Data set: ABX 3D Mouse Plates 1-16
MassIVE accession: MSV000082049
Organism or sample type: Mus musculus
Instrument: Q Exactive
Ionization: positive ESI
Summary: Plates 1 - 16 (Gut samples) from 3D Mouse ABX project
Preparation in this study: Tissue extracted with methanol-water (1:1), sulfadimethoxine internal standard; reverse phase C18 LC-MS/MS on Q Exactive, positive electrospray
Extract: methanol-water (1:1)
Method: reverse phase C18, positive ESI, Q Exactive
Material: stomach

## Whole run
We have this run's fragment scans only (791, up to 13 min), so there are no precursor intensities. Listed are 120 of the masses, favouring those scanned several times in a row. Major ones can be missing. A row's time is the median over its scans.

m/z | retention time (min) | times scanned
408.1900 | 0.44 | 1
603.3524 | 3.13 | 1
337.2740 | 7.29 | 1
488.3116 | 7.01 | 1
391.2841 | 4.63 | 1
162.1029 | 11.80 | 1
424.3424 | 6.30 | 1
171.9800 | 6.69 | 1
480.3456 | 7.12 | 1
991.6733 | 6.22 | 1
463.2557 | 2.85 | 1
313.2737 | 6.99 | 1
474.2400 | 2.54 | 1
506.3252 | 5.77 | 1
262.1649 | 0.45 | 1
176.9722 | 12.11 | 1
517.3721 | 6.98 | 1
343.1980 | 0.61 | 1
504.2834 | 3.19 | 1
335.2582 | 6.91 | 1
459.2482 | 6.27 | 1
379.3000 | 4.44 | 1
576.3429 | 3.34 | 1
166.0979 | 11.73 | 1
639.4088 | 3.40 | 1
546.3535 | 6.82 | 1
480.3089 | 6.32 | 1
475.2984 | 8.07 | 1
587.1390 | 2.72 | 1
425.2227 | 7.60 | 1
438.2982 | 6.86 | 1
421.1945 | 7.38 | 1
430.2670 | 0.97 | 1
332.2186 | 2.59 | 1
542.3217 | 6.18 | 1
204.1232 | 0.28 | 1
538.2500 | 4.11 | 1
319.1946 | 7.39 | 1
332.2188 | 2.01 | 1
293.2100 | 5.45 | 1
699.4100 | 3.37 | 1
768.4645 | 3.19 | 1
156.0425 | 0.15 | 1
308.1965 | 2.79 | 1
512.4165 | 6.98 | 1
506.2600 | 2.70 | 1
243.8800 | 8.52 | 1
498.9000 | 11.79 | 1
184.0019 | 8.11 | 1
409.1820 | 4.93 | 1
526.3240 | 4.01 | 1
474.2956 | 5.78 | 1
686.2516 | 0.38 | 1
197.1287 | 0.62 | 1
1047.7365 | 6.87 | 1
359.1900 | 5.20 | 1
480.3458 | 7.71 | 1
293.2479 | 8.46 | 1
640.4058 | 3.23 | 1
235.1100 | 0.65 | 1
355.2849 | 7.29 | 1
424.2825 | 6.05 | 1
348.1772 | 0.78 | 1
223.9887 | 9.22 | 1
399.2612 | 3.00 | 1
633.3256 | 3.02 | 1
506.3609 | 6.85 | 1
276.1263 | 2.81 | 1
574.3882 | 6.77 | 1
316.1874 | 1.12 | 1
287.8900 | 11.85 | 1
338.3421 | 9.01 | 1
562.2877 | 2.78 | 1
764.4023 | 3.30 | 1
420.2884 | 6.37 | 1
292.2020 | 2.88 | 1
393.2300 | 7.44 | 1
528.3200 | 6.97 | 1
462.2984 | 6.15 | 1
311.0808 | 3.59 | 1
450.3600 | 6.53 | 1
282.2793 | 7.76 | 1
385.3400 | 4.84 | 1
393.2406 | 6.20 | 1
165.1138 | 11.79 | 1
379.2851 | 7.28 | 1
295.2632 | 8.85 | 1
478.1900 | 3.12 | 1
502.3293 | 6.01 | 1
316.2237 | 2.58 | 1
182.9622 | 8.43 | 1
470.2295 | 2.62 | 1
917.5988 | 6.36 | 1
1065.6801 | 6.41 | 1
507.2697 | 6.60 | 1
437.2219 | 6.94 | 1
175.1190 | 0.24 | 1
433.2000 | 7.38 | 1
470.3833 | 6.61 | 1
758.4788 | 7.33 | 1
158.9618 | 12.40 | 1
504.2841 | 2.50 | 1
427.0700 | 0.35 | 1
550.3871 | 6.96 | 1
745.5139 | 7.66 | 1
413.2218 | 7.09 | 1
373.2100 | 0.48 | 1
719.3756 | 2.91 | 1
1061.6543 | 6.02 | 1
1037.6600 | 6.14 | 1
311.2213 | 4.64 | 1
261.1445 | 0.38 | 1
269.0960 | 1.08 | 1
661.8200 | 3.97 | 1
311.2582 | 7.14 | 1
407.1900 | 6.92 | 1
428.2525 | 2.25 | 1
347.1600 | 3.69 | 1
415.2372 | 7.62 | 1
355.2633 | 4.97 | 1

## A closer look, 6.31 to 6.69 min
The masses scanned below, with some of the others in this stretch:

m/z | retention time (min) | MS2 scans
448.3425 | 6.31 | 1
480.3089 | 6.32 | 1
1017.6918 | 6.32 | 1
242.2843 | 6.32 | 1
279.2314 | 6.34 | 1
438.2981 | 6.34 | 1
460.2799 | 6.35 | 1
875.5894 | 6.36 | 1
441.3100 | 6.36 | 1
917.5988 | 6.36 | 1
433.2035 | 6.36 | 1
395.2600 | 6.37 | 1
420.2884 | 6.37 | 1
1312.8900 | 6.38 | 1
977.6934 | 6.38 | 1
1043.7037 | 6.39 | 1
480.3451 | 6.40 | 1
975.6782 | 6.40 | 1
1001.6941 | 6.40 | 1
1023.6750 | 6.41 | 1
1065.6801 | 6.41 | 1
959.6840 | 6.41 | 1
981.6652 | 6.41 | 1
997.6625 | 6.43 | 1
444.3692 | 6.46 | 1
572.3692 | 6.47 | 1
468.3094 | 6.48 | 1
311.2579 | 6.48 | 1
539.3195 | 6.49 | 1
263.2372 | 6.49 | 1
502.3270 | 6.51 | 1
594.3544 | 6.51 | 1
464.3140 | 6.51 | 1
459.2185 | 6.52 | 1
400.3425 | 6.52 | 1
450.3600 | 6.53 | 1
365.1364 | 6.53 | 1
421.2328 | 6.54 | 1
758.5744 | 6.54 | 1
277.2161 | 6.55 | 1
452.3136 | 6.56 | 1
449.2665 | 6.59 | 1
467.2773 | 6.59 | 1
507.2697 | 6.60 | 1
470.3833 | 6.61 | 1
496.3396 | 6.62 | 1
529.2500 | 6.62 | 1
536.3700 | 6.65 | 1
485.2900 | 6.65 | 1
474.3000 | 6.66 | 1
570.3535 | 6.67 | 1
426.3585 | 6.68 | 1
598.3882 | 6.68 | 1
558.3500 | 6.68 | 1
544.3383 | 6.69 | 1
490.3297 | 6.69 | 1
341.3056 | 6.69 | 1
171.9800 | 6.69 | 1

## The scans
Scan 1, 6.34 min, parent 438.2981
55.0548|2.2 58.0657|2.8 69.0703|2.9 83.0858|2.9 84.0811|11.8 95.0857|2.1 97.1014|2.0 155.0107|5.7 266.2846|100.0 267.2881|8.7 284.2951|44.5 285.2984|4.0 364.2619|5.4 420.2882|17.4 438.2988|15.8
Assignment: [M+H]+ of LPE O-16:1, C21H44NO6P; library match, given at the level the spectrum supports.
Fragment ions: 83.0858 C6H11+; 84.0811 C5H10N+; 95.0857 C7H11+; 97.1014 C7H13+; 155.0107 C3H8O5P+; 266.2846 C18H36N+; 284.2951 C18H38NO+; 364.2619 C18H39NO4P+ (C3H6O2 lost); 420.2882 C21H43NO5P+ (H2O lost); 438.2988 C21H45NO6P+ precursor

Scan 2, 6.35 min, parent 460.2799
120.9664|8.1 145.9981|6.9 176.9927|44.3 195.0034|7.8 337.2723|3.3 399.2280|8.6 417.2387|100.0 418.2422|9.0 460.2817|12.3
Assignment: Appears at about the same time as scan 1, and the two masses fit one molecule, C21H44NO6P, as [M+H]+ there and [M+Na]+ here. A weak lead: LPE O-16:1, C21H44NO6P, [M+Na]+. (p = 0.54).
Fragment ions: 145.9981 C2H6NNaO3P+; 176.9927 C3H7NaO5P+; 195.0034 C3H9NaO6P+; 399.2280 C19H37NaO5P+ (C2H7NO lost); 417.2387 C19H39NaO6P+ (C2H5N lost); 460.2817 C21H44NNaO6P+ precursor

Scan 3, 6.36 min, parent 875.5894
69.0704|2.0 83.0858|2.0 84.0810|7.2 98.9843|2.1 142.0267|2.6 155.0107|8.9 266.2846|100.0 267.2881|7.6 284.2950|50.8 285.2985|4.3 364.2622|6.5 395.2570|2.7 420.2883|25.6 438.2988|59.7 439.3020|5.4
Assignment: Appears at about the same time as scan 1, and the two masses fit one molecule, C21H44NO6P, as [M+H]+ there and [2M+H]+ here. So this ion is probably C42H89N2O12P2+.
Fragment ions: 84.0810 C5H10N+; 155.0107 C3H8O5P+; 266.2846 C18H36N+; 284.2950 C18H38NO+; 364.2622 C18H39NO4P+; 420.2883 C21H43NO5P+; 438.2988 C21H45NO6P+

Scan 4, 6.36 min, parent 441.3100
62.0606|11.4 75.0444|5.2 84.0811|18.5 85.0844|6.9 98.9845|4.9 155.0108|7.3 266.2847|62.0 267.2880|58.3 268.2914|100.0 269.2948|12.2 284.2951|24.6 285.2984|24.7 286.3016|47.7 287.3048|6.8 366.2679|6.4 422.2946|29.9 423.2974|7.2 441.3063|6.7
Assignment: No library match. No formula scored well. Low-mass fragments fit 84.0811 C5H10N+, 75.0444 C3H7O2+, 62.0606 C2H8NO+. Possible markers: 84.0811 (lysine or pipecolate immonium).

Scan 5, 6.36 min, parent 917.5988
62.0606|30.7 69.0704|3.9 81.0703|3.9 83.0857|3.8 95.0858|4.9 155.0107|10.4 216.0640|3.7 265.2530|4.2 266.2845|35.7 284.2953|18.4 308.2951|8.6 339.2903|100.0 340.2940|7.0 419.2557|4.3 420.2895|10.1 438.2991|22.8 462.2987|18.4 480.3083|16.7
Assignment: Best ion formula, uncertain: C44H91N2O13P2+. This ion alone may not settle the call. (p = 0.64).
Fragment ions: 62.0606 C2H8NO+; 95.0858 C7H11+; 155.0107 C3H8O5P+; 265.2530 C18H33O+; 266.2845 C18H36N+; 284.2953 C18H38NO+; 308.2951 C20H38NO+; 339.2903 C21H39O3+; 438.2991 C21H45NO6P+; 462.2987 C23H45NO6P+; 480.3083 C23H47NO7P+

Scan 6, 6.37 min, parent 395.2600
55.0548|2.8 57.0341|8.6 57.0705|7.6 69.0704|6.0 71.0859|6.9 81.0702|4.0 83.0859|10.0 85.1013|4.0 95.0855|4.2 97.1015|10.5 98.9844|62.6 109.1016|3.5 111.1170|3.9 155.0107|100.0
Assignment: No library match. No formula scored well. Low-mass fragments fit 97.1015 C7H13+, 83.0859 C6H11+, 71.0859 C5H11+, 69.0704 C5H9+, 57.0705 C4H9+, 57.0341 C3H5O+.

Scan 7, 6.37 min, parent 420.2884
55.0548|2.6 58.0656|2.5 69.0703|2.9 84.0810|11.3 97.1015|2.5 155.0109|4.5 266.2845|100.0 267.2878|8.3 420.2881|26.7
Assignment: Elutes with scan 1, and the two masses fit one molecule, C21H44NO6P, as [M+H]+ there and [M+H-H2O]+ here. A weak lead: LPE O-16:1, C21H44NO6P, [M+H-H2O]+. This ion alone may not settle the call. (p = 0.54).
Fragment ions: 84.0810 C5H10N+; 155.0109 C3H8O5P+; 266.2845 C18H36N+; 420.2881 C21H43NO5P+ precursor

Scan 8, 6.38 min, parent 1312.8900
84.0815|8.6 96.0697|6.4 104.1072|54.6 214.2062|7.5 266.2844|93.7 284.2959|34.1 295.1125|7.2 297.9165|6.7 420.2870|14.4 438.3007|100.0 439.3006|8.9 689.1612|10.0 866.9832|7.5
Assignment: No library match. No formula scored well. Low-mass fragments fit 104.1072 C5H14NO+, 84.0815 C5H10N+. Possible markers: 104.1072 (choline).

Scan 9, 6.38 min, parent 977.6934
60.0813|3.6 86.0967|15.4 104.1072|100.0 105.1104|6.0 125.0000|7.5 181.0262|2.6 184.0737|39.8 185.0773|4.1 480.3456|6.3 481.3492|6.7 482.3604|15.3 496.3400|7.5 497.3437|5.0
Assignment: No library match. No formula scored well. Low-mass fragments fit 104.1072 C5H14NO+, 86.0967 C5H12N+. Possible markers: 104.1072 (choline).

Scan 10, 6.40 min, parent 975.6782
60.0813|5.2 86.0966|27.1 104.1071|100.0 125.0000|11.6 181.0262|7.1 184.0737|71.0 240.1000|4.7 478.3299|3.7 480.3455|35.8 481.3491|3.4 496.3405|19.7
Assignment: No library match. No formula scored well. Low-mass fragments fit 104.1071 C5H14NO+, 86.0966 C5H12N+, 60.0813 C3H10N+. Possible markers: 104.1071 (choline).

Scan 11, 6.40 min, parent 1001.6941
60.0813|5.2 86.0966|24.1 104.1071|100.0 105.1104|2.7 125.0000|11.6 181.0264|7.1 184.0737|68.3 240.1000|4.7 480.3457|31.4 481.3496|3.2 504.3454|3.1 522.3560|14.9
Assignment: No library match. No formula scored well. Low-mass fragments fit 104.1071 C5H14NO+, 86.0966 C5H12N+, 60.0813 C3H10N+. Possible markers: 104.1071 (choline).

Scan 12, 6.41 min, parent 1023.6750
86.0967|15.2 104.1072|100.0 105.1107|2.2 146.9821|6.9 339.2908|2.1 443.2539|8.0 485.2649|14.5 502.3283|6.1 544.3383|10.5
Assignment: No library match. No formula scored well. Low-mass fragments fit 104.1072 C5H14NO+, 86.0967 C5H12N+. Possible markers: 104.1072 (choline).

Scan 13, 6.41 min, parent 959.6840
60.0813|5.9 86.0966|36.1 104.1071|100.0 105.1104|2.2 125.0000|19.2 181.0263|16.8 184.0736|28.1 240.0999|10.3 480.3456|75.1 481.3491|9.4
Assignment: Best ion formula, uncertain: C48H101N2O12P2+. (p = 0.69).
Fragment ions: 60.0813 C3H10N+; 86.0966 C5H12N+; 104.1071 C5H14NO+; 125.0000 C2H6O4P+; 181.0263 C5H10O5P+; 184.0736 C5H15NO4P+; 240.0999 C8H19NO5P+; 480.3456 C24H51NO6P+

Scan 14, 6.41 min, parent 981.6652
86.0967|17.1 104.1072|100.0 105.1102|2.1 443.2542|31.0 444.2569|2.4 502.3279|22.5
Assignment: Probably LPC O-16:1, C24H50NO6P, as [2M+Na]+. This ion alone may not settle the call. (p = 0.81).
Fragment ions: 86.0967 C5H12N+; 104.1072 C5H14NO+; 502.3279 C24H50NNaO6P+

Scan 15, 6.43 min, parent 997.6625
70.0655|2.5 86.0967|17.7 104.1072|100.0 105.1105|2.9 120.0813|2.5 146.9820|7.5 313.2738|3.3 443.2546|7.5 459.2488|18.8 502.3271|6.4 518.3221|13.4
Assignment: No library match. No formula scored well. Low-mass fragments fit 104.1072 C5H14NO+, 86.0967 C5H12N+. Possible markers: 104.1072 (choline), 86.0967 (leucine or isoleucine immonium).

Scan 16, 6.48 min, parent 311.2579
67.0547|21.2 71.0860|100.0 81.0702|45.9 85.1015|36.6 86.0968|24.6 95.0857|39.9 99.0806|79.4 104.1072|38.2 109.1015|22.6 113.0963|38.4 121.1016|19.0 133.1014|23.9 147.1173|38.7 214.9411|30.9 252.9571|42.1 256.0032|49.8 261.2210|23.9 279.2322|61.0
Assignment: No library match. No formula scored well. Losses from the precursor: CH4O to 279.2322. Low-mass fragments fit 121.1016 C9H13+, 113.0963 C7H13O+, 109.1015 C8H13+, 104.1072 C5H14NO+, 99.0806 C6H11O+, 95.0857 C7H11+, 86.0968 C5H12N+, 85.1015 C6H13+, 81.0702 C6H9+, 71.0860 C5H11+, 67.0547 C5H7+. Possible markers: 104.1072 (choline).

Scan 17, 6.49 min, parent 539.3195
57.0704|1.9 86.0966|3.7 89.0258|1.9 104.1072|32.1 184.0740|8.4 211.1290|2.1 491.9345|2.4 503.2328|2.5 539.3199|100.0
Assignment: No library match. No formula scored well. Low-mass fragments fit 104.1072 C5H14NO+, 86.0966 C5H12N+, 57.0704 C4H9+. Possible markers: 104.1072 (choline).

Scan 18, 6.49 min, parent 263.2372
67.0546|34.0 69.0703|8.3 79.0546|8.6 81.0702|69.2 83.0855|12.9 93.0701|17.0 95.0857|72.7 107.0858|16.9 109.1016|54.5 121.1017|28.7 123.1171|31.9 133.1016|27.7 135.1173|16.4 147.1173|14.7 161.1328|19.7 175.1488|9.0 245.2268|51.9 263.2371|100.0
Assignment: Ion formula C18H31O+; adduct and structure open. (p = 1.00). Likely class: Fatty Acyls.
Fragment ions: 67.0546 C5H7+; 69.0703 C5H9+; 79.0546 C6H7+; 81.0702 C6H9+; 83.0855 C6H11+; 93.0701 C7H9+; 95.0857 C7H11+; 107.0858 C8H11+; 109.1016 C8H13+; 121.1017 C9H13+; 123.1171 C9H15+; 133.1016 C10H13+; 135.1173 C10H15+; 147.1173 C11H15+; 161.1328 C12H17+; 175.1488 C13H19+ (C5H12O lost); 245.2268 C18H29+ (H2O lost); 263.2371 C18H31O+ precursor

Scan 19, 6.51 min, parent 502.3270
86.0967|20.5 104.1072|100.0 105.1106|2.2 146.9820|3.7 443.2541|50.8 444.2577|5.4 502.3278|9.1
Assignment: Likely formula C24H50NO6P ([M+Na]+, ion C24H50NNaO6P+). (p = 1.00). Likely class: Glycerophospholipids.
Fragment ions: 86.0967 C5H12N+; 104.1072 C5H14NO+; 443.2541 C21H41NaO6P+ (C3H9N lost); 502.3278 C24H50NNaO6P+ precursor

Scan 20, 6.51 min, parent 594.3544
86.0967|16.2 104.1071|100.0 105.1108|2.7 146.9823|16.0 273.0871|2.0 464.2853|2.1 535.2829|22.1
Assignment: A weak lead: LPC 22:4, C30H54NO7P, [M+Na]+. (p = 0.62).
Fragment ions: 86.0967 C5H12N+; 104.1071 C5H14NO+; 146.9823 C2H5NaO4P+; 535.2829 C27H45NaO7P+ (C3H9N lost)

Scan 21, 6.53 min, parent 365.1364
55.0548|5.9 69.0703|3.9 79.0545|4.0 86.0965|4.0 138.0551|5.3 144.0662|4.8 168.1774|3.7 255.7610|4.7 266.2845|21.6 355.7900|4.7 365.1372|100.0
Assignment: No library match. No formula scored well. Low-mass fragments fit 144.0662 C6H10NO3+, 138.0551 C7H8NO2+, 86.0965 C5H12N+, 79.0545 C6H7+, 69.0703 C5H9+, 55.0548 C4H7+. Possible markers: 86.0965 (leucine or isoleucine immonium).

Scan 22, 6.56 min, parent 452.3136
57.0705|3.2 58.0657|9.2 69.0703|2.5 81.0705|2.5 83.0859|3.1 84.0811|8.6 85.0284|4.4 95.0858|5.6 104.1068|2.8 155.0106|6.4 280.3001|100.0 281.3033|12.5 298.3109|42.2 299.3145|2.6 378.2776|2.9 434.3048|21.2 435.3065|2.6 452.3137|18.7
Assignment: A weak lead: LPE O-17:1, C22H46NO6P, [M+H]+. (p = 0.63).
Fragment ions: 58.0657 C3H8N+; 84.0811 C5H10N+; 85.0284 C4H5O2+; 95.0858 C7H11+; 155.0106 C3H8O5P+; 280.3001 C19H38N+; 298.3109 C19H40NO+; 434.3048 C22H45NO5P+ (H2O lost); 452.3137 C22H47NO6P+ precursor

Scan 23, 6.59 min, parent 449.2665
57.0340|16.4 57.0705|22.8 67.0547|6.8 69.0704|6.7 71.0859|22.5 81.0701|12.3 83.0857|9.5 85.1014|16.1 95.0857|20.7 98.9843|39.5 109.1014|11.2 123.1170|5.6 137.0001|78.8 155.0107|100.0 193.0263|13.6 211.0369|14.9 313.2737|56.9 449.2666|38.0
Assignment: Likely formula C22H41O7P ([M+H]+, ion C22H42O7P+). This ion alone may not settle the call. (p = 0.81).
Fragment ions: 57.0340 C3H5O+; 57.0705 C4H9+; 67.0547 C5H7+; 69.0704 C5H9+; 71.0859 C5H11+; 81.0701 C6H9+; 83.0857 C6H11+; 85.1014 C6H13+; 95.0857 C7H11+; 98.9843 H4O4P+; 109.1014 C8H13+; 123.1170 C9H15+; 137.0001 C3H6O4P+; 155.0107 C3H8O5P+; 193.0263 C6H10O5P+; 211.0369 C6H12O6P+; 313.2737 C19H37O3+; 449.2666 C22H42O7P+ precursor

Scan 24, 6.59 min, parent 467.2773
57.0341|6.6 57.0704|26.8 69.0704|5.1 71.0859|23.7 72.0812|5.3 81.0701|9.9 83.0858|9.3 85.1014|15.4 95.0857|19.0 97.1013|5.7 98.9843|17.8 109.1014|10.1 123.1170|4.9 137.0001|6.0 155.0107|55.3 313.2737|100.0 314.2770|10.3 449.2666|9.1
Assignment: Best ion formula, uncertain: C22H44O8P+. (p = 0.68). Likely class: Glycerophospholipids.
Fragment ions: 57.0341 C3H5O+; 57.0704 C4H9+; 69.0704 C5H9+; 71.0859 C5H11+; 81.0701 C6H9+; 83.0858 C6H11+; 85.1014 C6H13+; 95.0857 C7H11+; 97.1013 C7H13+; 98.9843 H4O4P+; 109.1014 C8H13+; 123.1170 C9H15+; 137.0001 C3H6O4P+; 155.0107 C3H8O5P+; 313.2737 C19H37O3+; 449.2666 C22H42O7P+ (H2O lost)

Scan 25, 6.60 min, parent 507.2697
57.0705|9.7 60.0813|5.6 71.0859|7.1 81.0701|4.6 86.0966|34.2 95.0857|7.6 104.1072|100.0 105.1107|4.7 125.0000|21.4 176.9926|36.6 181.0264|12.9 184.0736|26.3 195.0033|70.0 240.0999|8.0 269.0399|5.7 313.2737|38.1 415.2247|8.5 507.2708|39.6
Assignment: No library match. No formula scored well. Low-mass fragments fit 104.1072 C5H14NO+, 95.0857 C7H11+, 86.0966 C5H12N+, 71.0859 C5H11+, 60.0813 C3H10N+, 57.0705 C4H9+. Possible markers: 104.1072 (choline).

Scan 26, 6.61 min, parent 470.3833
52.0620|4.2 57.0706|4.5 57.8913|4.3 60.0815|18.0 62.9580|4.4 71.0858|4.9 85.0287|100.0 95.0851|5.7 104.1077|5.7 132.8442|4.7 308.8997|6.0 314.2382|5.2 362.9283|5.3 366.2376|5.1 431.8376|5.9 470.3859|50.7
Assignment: [M+H]+ of CAR 20:1;O, C27H51NO5 (rule-based lipid annotation). The places of the oxygens and of any double bond are not determined.
Fragment ions: 57.0706 C4H9+; 60.0815 C3H10N+; 71.0858 C5H11+; 85.0287 C4H5O2+; 95.0851 C7H11+; 104.1077 C5H14NO+; 470.3859 C27H52NO5+ precursor

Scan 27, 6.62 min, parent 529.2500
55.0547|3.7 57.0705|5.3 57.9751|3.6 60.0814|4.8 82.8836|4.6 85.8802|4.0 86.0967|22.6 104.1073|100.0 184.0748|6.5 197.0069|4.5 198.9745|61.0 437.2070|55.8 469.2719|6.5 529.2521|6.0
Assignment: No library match. No formula scored well. Low-mass fragments fit 104.1073 C5H14NO+, 86.0967 C5H12N+, 57.0705 C4H9+. Possible markers: 104.1073 (choline).

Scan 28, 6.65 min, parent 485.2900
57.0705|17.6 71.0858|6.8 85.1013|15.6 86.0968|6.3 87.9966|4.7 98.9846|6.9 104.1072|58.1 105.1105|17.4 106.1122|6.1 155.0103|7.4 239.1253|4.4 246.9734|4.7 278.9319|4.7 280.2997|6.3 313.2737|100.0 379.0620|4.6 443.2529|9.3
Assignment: A weak lead: LPG 16:0, C22H45O9P, [M+H]+. (p = 0.55).
Fragment ions: 57.0705 C4H9+; 71.0858 C5H11+; 85.1013 C6H13+; 98.9846 H4O4P+; 155.0103 C3H8O5P+; 313.2737 C19H37O3+

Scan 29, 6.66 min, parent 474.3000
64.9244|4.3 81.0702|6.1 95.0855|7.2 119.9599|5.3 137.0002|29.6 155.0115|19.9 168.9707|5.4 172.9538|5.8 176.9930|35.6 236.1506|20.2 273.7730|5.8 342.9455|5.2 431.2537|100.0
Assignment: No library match. No formula scored well. Low-mass fragments fit 95.0855 C7H11+, 81.0702 C6H9+.

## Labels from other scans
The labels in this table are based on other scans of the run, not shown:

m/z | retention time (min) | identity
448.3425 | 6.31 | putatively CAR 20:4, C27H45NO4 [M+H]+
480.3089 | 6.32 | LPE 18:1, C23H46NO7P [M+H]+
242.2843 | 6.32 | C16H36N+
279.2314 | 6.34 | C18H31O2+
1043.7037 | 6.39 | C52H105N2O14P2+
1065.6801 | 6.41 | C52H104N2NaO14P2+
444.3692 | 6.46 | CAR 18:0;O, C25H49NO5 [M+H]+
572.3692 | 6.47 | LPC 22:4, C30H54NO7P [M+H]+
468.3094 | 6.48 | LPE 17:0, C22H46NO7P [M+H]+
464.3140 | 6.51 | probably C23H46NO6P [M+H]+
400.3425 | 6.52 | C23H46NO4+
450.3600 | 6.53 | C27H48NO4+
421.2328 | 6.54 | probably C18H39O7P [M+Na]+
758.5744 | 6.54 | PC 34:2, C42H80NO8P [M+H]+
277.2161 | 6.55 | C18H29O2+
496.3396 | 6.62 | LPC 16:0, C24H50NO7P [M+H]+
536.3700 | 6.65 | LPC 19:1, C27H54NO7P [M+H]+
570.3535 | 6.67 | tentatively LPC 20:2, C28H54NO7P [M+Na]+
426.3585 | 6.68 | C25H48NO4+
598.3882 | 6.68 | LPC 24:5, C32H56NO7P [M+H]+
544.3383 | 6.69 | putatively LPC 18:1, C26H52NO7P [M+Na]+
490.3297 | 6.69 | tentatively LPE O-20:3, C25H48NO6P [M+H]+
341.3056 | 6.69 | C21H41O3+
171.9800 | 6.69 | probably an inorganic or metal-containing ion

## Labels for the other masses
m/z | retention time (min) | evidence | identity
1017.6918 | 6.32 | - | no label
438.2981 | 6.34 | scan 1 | putatively LPE O-16:1, C21H44NO6P [M+H]+
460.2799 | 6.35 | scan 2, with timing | probably [M+Na]+ of the molecule that gives 438.2981 (putatively LPE O-16:1)
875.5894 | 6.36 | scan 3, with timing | probably [2M+H]+ of the molecule that gives 438.2981 (putatively LPE O-16:1)
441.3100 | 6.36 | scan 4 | no label
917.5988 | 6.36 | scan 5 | tentatively C44H91N2O13P2+
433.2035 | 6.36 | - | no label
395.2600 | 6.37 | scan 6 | no label
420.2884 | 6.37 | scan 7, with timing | probably [M+H-H2O]+ of the molecule that gives 438.2981 (putatively LPE O-16:1)
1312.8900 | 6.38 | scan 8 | no label
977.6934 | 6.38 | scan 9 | no label
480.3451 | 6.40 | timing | probably [M+H]+ of the molecule that gives 981.6652 (likely LPC O-16:1)
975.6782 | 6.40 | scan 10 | no label
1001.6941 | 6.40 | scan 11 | no label
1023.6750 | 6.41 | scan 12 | no label
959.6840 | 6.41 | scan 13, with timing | probably [2M+H]+ of the molecule that gives 981.6652 (likely LPC O-16:1)
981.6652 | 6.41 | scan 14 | likely LPC O-16:1, C24H50NO6P [2M+Na]+
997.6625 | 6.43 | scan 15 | no label
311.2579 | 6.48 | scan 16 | no label
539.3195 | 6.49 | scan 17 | no label
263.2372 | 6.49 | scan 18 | C18H31O+
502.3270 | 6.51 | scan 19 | probably C24H50NO6P [M+Na]+
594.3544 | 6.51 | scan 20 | tentatively LPC 22:4, C30H54NO7P [M+Na]+
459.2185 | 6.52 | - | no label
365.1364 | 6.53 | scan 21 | no label
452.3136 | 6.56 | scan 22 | tentatively LPE O-17:1, C22H46NO6P [M+H]+
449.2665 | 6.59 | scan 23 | probably C22H41O7P [M+H]+
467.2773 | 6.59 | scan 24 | tentatively C22H44O8P+
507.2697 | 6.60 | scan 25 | no label
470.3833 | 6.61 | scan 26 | CAR 20:1;O, C27H51NO5 [M+H]+
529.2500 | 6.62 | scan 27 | no label
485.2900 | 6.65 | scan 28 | tentatively LPG 16:0, C22H45O9P [M+H]+
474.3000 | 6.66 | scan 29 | no label
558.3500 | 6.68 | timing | probably [M+Na]+ of the molecule that gives 536.3700 (LPC 19:1)

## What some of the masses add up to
- At 6.34 min, 4 masses probably come from one molecule, putatively LPE O-16:1 (C21H44NO6P): 438.2981 [M+H]+, 460.2799 [M+Na]+, 420.2884 [M+H-H2O]+ and 875.5894 [2M+H]+.
- At 6.41 min, 3 masses probably come from one molecule, likely LPC O-16:1 (C24H50NO6P): 981.6652 [2M+Na]+, 480.3451 [M+H]+ and 959.6840 [2M+H]+.
- At 6.65 min, 2 masses probably come from one molecule, LPC 19:1 (C27H54NO7P): 536.3700 [M+H]+ and 558.3500 [M+Na]+.